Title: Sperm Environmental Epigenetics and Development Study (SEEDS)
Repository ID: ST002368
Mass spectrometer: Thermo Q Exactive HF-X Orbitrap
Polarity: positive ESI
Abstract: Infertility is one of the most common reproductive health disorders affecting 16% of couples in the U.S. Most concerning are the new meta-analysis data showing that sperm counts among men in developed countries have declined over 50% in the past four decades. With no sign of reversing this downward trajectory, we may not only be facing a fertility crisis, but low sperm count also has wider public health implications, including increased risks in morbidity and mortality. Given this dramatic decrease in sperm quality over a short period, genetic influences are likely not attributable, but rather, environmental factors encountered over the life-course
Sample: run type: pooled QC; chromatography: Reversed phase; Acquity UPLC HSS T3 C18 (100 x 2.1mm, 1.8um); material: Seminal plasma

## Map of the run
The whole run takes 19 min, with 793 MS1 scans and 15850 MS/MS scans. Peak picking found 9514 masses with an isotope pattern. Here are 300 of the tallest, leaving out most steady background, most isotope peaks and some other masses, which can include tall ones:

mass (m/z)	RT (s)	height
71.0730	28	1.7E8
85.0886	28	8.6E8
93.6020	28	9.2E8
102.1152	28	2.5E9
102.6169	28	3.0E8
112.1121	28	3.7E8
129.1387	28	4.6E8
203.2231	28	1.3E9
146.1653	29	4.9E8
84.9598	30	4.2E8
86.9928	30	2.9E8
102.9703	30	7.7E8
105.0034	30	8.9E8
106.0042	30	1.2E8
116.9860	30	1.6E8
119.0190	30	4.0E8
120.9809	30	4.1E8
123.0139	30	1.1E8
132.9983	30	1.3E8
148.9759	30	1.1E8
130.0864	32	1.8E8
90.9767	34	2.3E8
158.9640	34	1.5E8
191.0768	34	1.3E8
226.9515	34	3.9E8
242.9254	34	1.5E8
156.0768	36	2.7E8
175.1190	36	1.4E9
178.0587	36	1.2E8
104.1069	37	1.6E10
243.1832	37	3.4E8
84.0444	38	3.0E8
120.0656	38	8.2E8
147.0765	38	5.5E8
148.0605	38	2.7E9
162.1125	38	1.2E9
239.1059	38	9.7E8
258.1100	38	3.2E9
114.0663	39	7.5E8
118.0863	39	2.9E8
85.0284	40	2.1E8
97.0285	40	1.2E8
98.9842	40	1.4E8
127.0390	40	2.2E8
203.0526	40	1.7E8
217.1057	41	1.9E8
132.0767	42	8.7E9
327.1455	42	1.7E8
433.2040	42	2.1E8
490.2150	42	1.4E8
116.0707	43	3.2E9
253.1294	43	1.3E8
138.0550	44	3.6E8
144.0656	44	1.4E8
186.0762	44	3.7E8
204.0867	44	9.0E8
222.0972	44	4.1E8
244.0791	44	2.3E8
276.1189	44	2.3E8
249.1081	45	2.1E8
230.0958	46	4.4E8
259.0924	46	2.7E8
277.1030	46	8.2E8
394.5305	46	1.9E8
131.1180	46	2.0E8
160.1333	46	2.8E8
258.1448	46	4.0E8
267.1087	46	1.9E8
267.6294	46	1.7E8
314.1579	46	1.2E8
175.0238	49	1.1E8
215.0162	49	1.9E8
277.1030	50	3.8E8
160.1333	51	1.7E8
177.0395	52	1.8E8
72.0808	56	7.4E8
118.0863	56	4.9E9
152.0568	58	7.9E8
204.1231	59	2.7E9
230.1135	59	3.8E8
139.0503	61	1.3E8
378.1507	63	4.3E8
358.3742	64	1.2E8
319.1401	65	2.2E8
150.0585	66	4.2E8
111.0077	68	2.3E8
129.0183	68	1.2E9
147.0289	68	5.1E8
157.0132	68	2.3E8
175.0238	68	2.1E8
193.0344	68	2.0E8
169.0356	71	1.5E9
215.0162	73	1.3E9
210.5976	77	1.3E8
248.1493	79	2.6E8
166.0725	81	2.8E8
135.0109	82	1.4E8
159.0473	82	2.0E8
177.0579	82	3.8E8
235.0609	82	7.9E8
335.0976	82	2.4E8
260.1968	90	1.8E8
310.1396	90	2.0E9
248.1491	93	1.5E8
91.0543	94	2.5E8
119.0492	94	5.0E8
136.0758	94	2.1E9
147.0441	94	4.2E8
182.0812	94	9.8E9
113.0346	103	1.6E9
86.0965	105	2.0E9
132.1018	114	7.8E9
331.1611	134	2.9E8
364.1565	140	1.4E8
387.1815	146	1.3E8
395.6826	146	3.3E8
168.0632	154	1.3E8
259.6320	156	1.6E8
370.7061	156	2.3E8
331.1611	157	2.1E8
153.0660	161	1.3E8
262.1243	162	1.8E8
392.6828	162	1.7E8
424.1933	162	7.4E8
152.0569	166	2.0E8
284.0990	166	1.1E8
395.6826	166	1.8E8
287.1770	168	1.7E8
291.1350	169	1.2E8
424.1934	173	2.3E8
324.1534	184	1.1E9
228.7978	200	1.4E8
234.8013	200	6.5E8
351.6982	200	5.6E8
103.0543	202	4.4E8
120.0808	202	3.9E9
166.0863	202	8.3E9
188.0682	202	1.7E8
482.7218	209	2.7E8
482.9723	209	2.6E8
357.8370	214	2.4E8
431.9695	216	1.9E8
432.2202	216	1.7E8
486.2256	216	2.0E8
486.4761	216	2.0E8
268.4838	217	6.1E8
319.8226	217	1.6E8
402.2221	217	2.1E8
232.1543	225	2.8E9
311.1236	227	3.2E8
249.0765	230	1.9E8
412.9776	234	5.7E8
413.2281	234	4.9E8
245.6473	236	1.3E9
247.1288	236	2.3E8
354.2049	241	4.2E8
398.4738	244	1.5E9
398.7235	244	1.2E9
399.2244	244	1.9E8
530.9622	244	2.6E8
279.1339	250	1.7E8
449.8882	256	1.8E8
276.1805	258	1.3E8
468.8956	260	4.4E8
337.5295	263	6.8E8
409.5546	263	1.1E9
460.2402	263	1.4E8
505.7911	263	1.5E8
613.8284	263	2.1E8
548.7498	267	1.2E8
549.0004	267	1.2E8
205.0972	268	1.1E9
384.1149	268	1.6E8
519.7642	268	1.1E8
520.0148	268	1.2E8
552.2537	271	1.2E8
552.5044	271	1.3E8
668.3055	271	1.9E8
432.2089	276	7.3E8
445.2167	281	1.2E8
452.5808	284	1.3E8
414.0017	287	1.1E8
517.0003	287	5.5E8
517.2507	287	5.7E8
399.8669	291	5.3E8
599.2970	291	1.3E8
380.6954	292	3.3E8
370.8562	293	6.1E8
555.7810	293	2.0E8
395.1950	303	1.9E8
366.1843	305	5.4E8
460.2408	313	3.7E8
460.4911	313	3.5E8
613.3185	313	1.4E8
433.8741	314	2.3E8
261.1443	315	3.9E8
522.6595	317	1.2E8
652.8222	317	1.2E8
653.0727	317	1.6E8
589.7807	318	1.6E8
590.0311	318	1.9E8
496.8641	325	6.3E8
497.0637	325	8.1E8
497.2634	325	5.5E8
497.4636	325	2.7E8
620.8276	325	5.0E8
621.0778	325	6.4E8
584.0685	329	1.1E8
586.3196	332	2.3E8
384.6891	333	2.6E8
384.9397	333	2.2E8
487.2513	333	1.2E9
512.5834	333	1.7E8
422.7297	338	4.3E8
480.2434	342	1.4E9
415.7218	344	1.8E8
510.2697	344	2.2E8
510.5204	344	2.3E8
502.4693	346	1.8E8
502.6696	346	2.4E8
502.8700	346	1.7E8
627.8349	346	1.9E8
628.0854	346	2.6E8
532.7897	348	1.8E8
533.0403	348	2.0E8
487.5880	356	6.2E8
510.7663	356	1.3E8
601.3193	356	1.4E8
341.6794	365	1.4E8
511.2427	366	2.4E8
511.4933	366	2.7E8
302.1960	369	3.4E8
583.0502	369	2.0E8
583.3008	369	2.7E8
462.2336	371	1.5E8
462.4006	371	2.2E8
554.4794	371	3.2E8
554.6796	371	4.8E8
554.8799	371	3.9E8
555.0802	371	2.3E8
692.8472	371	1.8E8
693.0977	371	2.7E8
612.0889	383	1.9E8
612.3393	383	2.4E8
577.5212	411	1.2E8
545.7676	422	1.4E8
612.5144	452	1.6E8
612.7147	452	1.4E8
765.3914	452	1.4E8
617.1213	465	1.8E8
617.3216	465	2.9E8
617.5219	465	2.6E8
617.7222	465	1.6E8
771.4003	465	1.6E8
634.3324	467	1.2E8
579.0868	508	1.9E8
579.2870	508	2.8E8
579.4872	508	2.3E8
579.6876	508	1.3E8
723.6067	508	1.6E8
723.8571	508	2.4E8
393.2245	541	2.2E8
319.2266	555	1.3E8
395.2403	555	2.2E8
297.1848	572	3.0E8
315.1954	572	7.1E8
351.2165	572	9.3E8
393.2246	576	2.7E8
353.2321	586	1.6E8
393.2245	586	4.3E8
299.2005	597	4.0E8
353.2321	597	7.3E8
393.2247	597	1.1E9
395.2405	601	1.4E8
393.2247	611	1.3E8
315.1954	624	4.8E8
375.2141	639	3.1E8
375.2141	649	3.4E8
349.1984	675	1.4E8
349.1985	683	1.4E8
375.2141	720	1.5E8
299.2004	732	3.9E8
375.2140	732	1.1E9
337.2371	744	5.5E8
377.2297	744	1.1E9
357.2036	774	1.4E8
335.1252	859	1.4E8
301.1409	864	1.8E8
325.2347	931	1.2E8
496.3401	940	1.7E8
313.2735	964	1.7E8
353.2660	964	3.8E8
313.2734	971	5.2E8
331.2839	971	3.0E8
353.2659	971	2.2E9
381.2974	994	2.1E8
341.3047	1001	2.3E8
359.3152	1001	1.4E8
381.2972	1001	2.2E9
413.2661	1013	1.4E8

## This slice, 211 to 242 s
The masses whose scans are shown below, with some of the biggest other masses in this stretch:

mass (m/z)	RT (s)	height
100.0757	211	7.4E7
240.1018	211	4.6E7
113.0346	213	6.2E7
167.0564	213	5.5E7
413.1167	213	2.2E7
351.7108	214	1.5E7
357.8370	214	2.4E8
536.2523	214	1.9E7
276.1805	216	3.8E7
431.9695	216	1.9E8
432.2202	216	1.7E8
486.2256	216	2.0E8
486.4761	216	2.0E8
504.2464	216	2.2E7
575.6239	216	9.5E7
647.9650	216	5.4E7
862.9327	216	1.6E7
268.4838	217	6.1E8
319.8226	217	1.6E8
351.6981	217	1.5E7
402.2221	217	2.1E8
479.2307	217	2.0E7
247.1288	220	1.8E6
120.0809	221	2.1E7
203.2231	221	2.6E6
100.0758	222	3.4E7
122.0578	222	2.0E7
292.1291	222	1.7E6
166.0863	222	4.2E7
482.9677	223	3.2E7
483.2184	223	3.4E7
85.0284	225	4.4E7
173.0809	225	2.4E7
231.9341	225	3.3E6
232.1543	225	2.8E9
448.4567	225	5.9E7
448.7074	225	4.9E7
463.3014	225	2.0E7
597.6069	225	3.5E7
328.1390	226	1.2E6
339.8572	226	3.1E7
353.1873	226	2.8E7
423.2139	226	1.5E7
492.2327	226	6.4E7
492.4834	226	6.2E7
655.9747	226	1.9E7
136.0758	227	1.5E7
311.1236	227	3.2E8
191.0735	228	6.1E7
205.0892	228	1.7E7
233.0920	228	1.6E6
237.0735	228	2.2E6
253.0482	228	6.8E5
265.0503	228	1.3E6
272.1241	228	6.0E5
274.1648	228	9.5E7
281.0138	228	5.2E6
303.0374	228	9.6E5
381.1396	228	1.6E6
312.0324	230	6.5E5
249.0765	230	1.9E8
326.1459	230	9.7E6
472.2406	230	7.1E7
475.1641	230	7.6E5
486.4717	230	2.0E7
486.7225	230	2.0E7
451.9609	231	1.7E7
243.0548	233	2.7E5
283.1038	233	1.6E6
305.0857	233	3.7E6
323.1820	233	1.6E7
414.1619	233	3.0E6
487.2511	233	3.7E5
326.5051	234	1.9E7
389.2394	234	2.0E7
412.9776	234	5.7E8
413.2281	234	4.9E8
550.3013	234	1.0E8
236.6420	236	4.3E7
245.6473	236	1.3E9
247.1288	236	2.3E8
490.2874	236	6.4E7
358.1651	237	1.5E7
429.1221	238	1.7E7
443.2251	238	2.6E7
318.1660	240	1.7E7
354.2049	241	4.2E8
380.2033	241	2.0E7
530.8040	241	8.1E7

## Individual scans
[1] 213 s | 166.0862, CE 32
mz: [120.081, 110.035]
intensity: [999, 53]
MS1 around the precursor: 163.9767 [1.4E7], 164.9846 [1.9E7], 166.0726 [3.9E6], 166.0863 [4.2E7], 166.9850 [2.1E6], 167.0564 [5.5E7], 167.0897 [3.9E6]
Putatively Phenylalanine (C9H11NO2, [M+H]+): NC(Cc1ccccc1)C(=O)O

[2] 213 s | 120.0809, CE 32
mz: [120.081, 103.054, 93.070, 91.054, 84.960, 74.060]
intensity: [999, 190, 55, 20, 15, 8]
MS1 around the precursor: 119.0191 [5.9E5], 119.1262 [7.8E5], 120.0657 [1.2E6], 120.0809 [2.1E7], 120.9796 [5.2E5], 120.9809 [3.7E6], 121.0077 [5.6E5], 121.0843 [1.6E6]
Ion formula C8H10N+; adduct and structure open. Possibly formed in the source. Confidence 1.00.

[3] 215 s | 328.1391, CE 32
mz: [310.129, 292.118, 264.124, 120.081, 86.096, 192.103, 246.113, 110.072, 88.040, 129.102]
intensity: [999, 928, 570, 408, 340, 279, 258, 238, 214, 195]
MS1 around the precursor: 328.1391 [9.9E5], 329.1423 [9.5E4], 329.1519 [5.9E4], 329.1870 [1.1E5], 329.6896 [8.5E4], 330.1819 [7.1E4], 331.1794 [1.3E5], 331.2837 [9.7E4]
C15H21NO7, [M+H]+: O=CC(NC(Cc1ccccc1)C(=O)O)C(O)C(O)C(O)CO or an isomer (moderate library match).

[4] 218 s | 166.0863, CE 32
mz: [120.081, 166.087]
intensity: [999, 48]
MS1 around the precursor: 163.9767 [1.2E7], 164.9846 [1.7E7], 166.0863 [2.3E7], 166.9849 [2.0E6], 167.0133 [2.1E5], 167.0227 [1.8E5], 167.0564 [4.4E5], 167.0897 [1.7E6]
Putatively Phenylalanine (C9H11NO2, [M+H]+): NC(Cc1ccccc1)C(=O)O

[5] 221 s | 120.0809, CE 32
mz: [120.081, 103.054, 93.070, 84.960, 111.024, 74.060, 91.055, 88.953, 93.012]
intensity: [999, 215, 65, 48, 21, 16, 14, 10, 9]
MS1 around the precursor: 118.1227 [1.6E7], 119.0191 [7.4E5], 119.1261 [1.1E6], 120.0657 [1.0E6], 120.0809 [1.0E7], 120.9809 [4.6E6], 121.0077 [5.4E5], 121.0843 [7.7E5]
Ion formula C8H10N+; adduct and structure open. Possibly formed in the source. Confidence 1.00.

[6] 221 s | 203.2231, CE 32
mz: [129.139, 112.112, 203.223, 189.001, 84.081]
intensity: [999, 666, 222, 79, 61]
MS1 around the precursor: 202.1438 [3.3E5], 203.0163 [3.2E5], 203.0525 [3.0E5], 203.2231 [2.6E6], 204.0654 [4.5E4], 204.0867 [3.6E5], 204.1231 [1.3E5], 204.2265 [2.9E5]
[M+H]+ of Spermine (C10H26N4); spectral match. NCCCNCCCCNCCCN

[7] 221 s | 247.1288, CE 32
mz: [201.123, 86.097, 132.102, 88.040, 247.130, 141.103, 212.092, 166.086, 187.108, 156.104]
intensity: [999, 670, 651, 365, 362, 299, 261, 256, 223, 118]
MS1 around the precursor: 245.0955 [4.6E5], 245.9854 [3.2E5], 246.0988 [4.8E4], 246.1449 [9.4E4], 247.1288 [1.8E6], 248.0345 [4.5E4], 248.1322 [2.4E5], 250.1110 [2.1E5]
C10H19N2O5+; most likely C10H18N2O5 as [M+H]+. No structure assigned. Confidence 0.90.
Chance of each structure for C10H18N2O5 [M+H]+: beta-Aspartylleucine, CC(C)CC(NC(=O)CC(N)C(=O)O)C(=O)O: 43%; Asp-Ile, CCC(C)C(NC(=O)C(N)CC(=O)O)C(=O)O: 3%; not listed: 54%

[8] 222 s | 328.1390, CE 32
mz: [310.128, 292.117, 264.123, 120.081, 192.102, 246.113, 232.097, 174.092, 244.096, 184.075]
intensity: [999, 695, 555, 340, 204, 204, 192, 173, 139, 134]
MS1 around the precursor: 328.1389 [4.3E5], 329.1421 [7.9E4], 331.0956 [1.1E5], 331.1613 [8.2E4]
Level 3: C15H21NO7 | [M+H]+ | C(c1ccccc1)C(NC(C=O)C(O)C(O)C(O)CO)C(=O)O or isomer

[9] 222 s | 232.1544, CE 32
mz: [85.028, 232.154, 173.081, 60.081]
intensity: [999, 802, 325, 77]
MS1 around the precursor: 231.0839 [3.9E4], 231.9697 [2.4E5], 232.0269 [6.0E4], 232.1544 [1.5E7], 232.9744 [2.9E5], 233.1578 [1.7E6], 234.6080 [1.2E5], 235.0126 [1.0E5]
[M+H]+ of CAR 4:0, C11H21NO4 (rule-based lipid annotation). The spectrum gives chain length, not branching or attachment site.

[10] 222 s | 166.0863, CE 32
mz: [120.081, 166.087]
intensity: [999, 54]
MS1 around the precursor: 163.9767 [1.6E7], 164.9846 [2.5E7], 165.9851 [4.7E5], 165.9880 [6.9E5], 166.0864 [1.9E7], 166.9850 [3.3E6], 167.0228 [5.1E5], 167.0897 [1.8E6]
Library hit: Phenylalanine; C9H11NO2; [M+H]+; NC(Cc1ccccc1)C(=O)O. Regioisomers cannot be ruled out by MS2.

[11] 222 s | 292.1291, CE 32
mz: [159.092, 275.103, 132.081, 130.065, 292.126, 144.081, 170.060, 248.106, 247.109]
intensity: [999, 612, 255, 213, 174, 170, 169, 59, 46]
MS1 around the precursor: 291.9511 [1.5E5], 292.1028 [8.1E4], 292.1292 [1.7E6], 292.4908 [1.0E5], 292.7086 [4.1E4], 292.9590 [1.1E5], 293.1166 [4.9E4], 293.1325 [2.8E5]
Ion formula C14H18N3O4+; adduct and structure open. Confidence 1.00. Likely class: Carboxylic acids and derivatives.

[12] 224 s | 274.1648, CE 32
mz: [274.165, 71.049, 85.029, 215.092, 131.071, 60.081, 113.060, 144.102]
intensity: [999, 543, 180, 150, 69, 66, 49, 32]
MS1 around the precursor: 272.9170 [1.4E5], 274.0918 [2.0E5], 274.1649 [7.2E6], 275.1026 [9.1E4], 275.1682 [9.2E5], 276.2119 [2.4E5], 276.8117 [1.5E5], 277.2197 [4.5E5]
C13H24NO5+; most likely C13H23NO5 as [M+H]+. No structure assigned. Confidence 0.72.

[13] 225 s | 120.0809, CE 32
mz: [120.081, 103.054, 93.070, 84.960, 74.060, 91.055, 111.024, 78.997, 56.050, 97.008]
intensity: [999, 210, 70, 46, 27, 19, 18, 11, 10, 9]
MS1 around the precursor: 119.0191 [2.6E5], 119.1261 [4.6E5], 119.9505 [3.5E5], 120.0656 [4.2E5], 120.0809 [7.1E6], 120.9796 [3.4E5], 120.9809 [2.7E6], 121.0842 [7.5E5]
Ion formula C8H10N+; adduct and structure open. Possibly formed in the source. Confidence 1.00.

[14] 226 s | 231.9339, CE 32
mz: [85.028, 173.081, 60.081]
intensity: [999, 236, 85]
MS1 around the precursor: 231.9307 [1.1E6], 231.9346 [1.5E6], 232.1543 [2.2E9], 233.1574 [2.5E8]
Not annotated. The spectrum may be mixed.

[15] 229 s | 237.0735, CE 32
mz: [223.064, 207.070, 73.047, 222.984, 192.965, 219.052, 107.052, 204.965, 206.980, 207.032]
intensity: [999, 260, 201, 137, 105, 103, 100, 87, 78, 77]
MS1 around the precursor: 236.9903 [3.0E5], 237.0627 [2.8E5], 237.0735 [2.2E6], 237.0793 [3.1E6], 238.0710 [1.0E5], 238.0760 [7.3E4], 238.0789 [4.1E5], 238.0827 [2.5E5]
Likely siloxane background ion. Confidence 0.95. The spectrum may be mixed.

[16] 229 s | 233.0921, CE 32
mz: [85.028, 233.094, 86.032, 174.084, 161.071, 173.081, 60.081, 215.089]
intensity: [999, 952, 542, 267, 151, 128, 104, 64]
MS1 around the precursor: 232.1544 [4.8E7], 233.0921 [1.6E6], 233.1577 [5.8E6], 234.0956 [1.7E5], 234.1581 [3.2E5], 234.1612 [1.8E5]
Low-mass fragments fit 85.028 C4H5O2+, 60.081 C3H10N+. Commonly read as 85.028 (the acylcarnitine marker), though other structures fit. The spectrum may be mixed.

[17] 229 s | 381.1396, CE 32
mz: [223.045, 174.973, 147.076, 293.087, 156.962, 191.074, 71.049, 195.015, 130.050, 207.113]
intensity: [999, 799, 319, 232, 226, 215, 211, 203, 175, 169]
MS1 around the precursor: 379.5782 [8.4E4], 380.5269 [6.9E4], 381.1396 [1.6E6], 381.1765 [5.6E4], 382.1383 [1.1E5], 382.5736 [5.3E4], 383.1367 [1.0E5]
Low-mass fragments fit 147.076 C5H11N2O3+, 130.050 C5H8NO3+, 71.049 C4H7O+.

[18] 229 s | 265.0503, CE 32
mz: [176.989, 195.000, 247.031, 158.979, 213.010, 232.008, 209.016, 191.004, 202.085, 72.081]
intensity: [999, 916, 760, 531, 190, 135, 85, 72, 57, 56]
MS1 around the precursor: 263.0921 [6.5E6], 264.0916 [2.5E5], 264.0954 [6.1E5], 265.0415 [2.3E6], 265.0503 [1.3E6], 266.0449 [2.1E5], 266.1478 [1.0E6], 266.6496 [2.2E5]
Low-mass fragments fit 72.081 C4H10N+. The spectrum may be mixed.

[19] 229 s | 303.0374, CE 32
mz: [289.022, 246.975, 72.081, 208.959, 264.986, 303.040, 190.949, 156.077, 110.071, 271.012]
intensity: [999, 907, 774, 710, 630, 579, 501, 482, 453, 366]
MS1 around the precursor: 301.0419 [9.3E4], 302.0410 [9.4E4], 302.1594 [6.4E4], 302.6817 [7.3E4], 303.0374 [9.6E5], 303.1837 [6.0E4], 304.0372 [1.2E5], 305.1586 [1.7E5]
Formula candidates: C10H12N2O7P+, score 0.76. Top candidate: [M+H]+ of C10H11N2O7P. Losses from the precursor: CH4O to 271.012, C4H8 to 246.975. Low-mass fragments fit 72.081 C4H10N+.

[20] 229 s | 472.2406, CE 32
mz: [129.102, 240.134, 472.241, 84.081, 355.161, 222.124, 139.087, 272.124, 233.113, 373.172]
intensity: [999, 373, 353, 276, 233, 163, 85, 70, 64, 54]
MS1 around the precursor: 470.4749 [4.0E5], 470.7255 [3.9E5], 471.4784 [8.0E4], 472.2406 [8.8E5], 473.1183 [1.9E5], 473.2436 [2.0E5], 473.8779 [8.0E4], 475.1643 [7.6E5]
C20H34N5O8+; most likely C20H33N5O8 as [M+H]+. No structure assigned. Confidence 0.83.
Chance of each structure for C20H35N5O9 [M+H-H2O]+: CC(C)C(NC(=O)C(CC(=O)O)NC(=O)C(CCCCN)NC(=O)C(N)CCC(=O)O)C(=O)O (in silico): 15%; not listed: 85%

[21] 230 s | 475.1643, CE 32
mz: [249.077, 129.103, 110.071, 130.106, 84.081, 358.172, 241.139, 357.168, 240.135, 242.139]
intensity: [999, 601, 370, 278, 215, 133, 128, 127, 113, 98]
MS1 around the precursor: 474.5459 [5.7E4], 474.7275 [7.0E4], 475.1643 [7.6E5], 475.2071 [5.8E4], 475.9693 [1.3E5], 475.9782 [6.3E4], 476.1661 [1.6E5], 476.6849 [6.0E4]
Formula candidates: C22H27N4O6S+, score 0.14. Low-mass fragments fit 129.103 C6H13N2O+, 110.071 C5H8N3+, 84.081 C5H10N+. Commonly read as 110.071 (histidine immonium), 84.081 (lysine or pipecolate immonium), though other structures fit.

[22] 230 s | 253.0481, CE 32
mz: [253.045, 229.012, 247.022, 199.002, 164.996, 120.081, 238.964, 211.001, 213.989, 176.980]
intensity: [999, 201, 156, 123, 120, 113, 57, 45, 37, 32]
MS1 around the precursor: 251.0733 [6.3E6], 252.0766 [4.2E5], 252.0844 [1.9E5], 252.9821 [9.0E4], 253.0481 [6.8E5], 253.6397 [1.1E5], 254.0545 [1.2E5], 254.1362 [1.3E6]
Losses from the precursor: C3H6 to 211.001. Low-mass fragments fit 120.081 C8H10N+. Commonly read as 120.081 (phenylalanine immonium), though other structures fit.

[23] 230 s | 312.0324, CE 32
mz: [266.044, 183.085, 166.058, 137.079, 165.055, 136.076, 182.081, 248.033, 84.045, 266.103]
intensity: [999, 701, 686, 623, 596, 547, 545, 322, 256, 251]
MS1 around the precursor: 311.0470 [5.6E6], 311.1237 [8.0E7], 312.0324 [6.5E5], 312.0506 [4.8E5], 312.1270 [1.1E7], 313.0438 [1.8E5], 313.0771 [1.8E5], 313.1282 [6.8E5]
Low-mass fragments fit 84.045 C4H6NO+. Commonly read as 84.045 (glutamate or glutamine fragment), though other structures fit. The spectrum may be mixed.

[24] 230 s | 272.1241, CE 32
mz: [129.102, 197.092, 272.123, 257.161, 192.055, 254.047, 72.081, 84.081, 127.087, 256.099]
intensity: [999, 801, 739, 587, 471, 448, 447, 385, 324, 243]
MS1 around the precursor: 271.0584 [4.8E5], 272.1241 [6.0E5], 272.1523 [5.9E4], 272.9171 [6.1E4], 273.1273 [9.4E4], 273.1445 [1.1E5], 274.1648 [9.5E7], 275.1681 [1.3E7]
Losses from the precursor: C2H5NO2 to 197.092. Low-mass fragments fit 129.102 C6H13N2O+, 127.087 C6H11N2O+, 84.081 C5H10N+, 72.081 C4H10N+. Commonly read as 84.081 (lysine or pipecolate immonium), though other structures fit.

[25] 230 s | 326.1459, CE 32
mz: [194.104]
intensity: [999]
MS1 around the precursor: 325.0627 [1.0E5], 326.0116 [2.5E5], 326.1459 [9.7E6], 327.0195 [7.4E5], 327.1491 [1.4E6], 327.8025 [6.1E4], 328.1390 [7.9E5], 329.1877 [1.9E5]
Ion formula probably C13H20N5O5+. This scan alone may not settle the call. Confidence 0.70.
Chance of each structure for C13H19N5O5 [M+H]+: OCCCNc1ncnc2c1ncn2C1OC(CO)C(O)C1O: 17%; not listed: 83%

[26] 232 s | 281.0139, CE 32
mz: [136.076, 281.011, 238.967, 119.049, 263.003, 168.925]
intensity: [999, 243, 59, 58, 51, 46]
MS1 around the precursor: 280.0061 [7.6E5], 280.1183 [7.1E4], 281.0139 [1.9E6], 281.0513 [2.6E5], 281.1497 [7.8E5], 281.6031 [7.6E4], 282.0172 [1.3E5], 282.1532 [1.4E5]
Likely inorganic or metal-containing ion. This scan alone may not settle the call. Confidence 0.78.

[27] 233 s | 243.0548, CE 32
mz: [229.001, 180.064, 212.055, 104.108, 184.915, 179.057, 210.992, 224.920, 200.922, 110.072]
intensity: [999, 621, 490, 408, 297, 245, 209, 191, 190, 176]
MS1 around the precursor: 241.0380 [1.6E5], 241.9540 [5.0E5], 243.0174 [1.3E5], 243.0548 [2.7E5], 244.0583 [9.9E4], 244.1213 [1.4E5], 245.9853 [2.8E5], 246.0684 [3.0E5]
Low-mass fragments fit 110.072 C5H8N3+. Commonly read as 110.072 (histidine immonium), though other structures fit.

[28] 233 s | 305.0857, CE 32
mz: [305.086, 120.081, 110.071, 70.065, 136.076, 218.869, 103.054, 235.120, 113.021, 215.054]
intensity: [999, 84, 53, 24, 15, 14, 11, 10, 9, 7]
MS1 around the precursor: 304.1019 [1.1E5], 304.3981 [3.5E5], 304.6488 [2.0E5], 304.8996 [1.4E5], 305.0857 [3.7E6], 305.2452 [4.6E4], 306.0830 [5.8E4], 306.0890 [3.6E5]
C11H14N4NaO5+; most likely C11H14N4O5 as [M+Na]+. No structure assigned. Another ion of the same compound would help confirm this. Confidence 0.86.

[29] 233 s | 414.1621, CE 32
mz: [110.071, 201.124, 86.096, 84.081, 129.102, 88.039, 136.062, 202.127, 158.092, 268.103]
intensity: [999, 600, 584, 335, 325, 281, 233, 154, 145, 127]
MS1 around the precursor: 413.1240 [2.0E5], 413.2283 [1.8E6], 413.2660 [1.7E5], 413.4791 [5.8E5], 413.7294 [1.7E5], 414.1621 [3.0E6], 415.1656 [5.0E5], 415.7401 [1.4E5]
Formula candidates: C16H24N5O8+, score 0.63. Top candidate: [M+H]+ of C16H23N5O8. Losses from the precursor: C6H10O4 to 268.103. Low-mass fragments fit 129.102 C6H13N2O+, 110.071 C5H8N3+, 88.039 C3H6NO2+, 86.096 C5H12N+, 84.081 C5H10N+. Commonly read as 110.071 (histidine immonium), 86.096 (leucine or isoleucine immonium), 84.081 (lysine or pipecolate immonium), though other structures fit.

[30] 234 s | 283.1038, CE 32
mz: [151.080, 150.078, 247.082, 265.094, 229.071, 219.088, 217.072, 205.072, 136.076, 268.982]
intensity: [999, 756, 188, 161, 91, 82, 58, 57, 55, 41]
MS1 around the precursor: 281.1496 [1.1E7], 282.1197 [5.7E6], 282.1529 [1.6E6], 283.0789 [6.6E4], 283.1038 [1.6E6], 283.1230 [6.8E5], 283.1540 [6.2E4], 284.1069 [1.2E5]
Appears at about the same time as scan 28, and the two masses fit one molecule, C11H14N4O5, as [M+Na]+ there and [M+H]+ here. So this ion is probably C11H15N4O5+.

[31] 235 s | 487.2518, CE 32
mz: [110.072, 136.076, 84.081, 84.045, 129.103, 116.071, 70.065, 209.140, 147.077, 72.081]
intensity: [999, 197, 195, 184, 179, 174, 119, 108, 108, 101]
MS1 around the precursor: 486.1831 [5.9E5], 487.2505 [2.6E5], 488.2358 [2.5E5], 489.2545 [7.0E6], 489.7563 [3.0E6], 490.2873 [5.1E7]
Low-mass fragments fit 136.076 C8H10NO+, 116.071 C5H10NO2+, 110.072 C5H8N3+, 84.081 C5H10N+, 84.045 C4H6NO+. Commonly read as 136.076 (tyrosine immonium), 110.072 (histidine immonium), 84.081 (lysine or pipecolate immonium), though other structures fit.

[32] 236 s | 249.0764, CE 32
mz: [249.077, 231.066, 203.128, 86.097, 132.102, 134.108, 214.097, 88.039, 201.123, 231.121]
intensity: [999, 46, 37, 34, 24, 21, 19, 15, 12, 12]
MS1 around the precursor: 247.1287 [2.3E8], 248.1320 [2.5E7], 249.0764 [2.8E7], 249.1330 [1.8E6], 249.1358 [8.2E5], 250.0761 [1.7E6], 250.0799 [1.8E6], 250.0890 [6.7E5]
Losses from the precursor: H2O to 231.066. Low-mass fragments fit 132.102 C6H14NO2+, 88.039 C3H6NO2+, 86.097 C5H12N+. Commonly read as 86.097 (leucine or isoleucine immonium), though other structures fit.

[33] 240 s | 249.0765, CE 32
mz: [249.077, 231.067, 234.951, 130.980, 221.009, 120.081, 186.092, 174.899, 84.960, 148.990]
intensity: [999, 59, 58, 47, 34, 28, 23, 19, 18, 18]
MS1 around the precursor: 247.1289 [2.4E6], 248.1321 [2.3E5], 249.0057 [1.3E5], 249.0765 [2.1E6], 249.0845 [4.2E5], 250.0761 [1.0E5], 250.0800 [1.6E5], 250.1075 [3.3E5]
Losses from the precursor: H2O to 231.067.

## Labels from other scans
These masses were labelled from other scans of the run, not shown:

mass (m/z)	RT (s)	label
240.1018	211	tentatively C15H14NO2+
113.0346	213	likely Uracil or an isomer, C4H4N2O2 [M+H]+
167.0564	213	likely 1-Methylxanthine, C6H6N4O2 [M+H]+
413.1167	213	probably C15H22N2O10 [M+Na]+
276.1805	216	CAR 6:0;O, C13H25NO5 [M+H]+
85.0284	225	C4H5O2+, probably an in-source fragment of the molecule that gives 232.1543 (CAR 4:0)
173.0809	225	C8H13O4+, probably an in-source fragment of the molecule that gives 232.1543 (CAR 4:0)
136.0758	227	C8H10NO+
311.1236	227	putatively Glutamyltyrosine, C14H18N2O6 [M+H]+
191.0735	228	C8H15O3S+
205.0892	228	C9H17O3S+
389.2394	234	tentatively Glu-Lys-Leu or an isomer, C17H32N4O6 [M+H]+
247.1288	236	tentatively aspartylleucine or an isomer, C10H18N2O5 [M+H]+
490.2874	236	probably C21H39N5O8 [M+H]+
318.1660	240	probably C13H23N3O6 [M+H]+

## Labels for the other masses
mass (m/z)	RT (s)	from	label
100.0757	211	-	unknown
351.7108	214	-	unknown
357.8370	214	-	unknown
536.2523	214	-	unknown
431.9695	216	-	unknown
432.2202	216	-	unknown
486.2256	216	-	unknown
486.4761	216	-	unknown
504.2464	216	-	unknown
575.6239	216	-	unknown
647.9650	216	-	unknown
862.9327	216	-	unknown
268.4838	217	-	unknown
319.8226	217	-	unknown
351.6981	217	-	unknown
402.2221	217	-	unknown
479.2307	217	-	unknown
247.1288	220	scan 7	probably C10H18N2O5 [M+H]+
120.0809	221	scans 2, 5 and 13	C8H10N+
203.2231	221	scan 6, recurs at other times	putatively Spermine, C10H26N4 [M+H]+ (perhaps background, or a peak's tail)
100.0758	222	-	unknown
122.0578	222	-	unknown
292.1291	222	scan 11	C14H18N3O4+
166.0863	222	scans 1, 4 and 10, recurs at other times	putatively Phenylalanine, C9H11NO2 [M+H]+ (perhaps background, or a peak's tail)
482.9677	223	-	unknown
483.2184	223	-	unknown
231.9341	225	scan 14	unknown
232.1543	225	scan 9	CAR 4:0, C11H21NO4 [M+H]+
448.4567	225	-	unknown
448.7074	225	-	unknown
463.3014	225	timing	probably [2M+H]+ of the molecule that gives 232.1543 (CAR 4:0)
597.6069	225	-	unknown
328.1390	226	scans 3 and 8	tentatively O=CC(NC(Cc1ccccc1)C(=O)O)C(O)C(O)C(O)CO or an isomer, C15H21NO7 [M+H]+
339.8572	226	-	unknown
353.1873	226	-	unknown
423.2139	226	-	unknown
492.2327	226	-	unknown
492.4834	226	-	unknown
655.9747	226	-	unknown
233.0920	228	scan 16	unknown
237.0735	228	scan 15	probably a siloxane background ion
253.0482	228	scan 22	unknown
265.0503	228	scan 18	unknown
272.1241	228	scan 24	unknown
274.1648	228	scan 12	probably C13H23NO5 [M+H]+
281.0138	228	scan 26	probably an inorganic or metal-containing ion
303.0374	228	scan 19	unknown
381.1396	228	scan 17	unknown
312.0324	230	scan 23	unknown
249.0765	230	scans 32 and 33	unknown
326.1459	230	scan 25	tentatively C13H20N5O5+
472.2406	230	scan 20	probably C20H33N5O8 [M+H]+
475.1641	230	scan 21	unknown
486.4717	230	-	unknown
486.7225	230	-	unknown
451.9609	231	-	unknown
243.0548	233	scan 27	unknown
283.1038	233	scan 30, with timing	probably [M+H]+ of the molecule that gives 305.0857 (C11H14N4O5)
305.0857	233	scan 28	probably C11H14N4O5 [M+Na]+
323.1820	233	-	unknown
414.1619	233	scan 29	unknown
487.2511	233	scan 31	unknown
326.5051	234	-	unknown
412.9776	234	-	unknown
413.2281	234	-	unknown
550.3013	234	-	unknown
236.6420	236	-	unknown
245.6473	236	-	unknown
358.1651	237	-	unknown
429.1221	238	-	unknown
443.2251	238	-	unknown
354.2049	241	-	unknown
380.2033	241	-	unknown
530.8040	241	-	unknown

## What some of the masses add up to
- At 225 s, 4 masses probably come from one molecule, CAR 4:0 (C11H21NO4): 232.1543 [M+H]+, 463.3014 [2M+H]+, 85.0284 fragment and 173.0809 fragment.
- At 233 s, 2 masses probably come from one molecule, C11H14N4O5: 305.0857 [M+Na]+ and 283.1038 [M+H]+.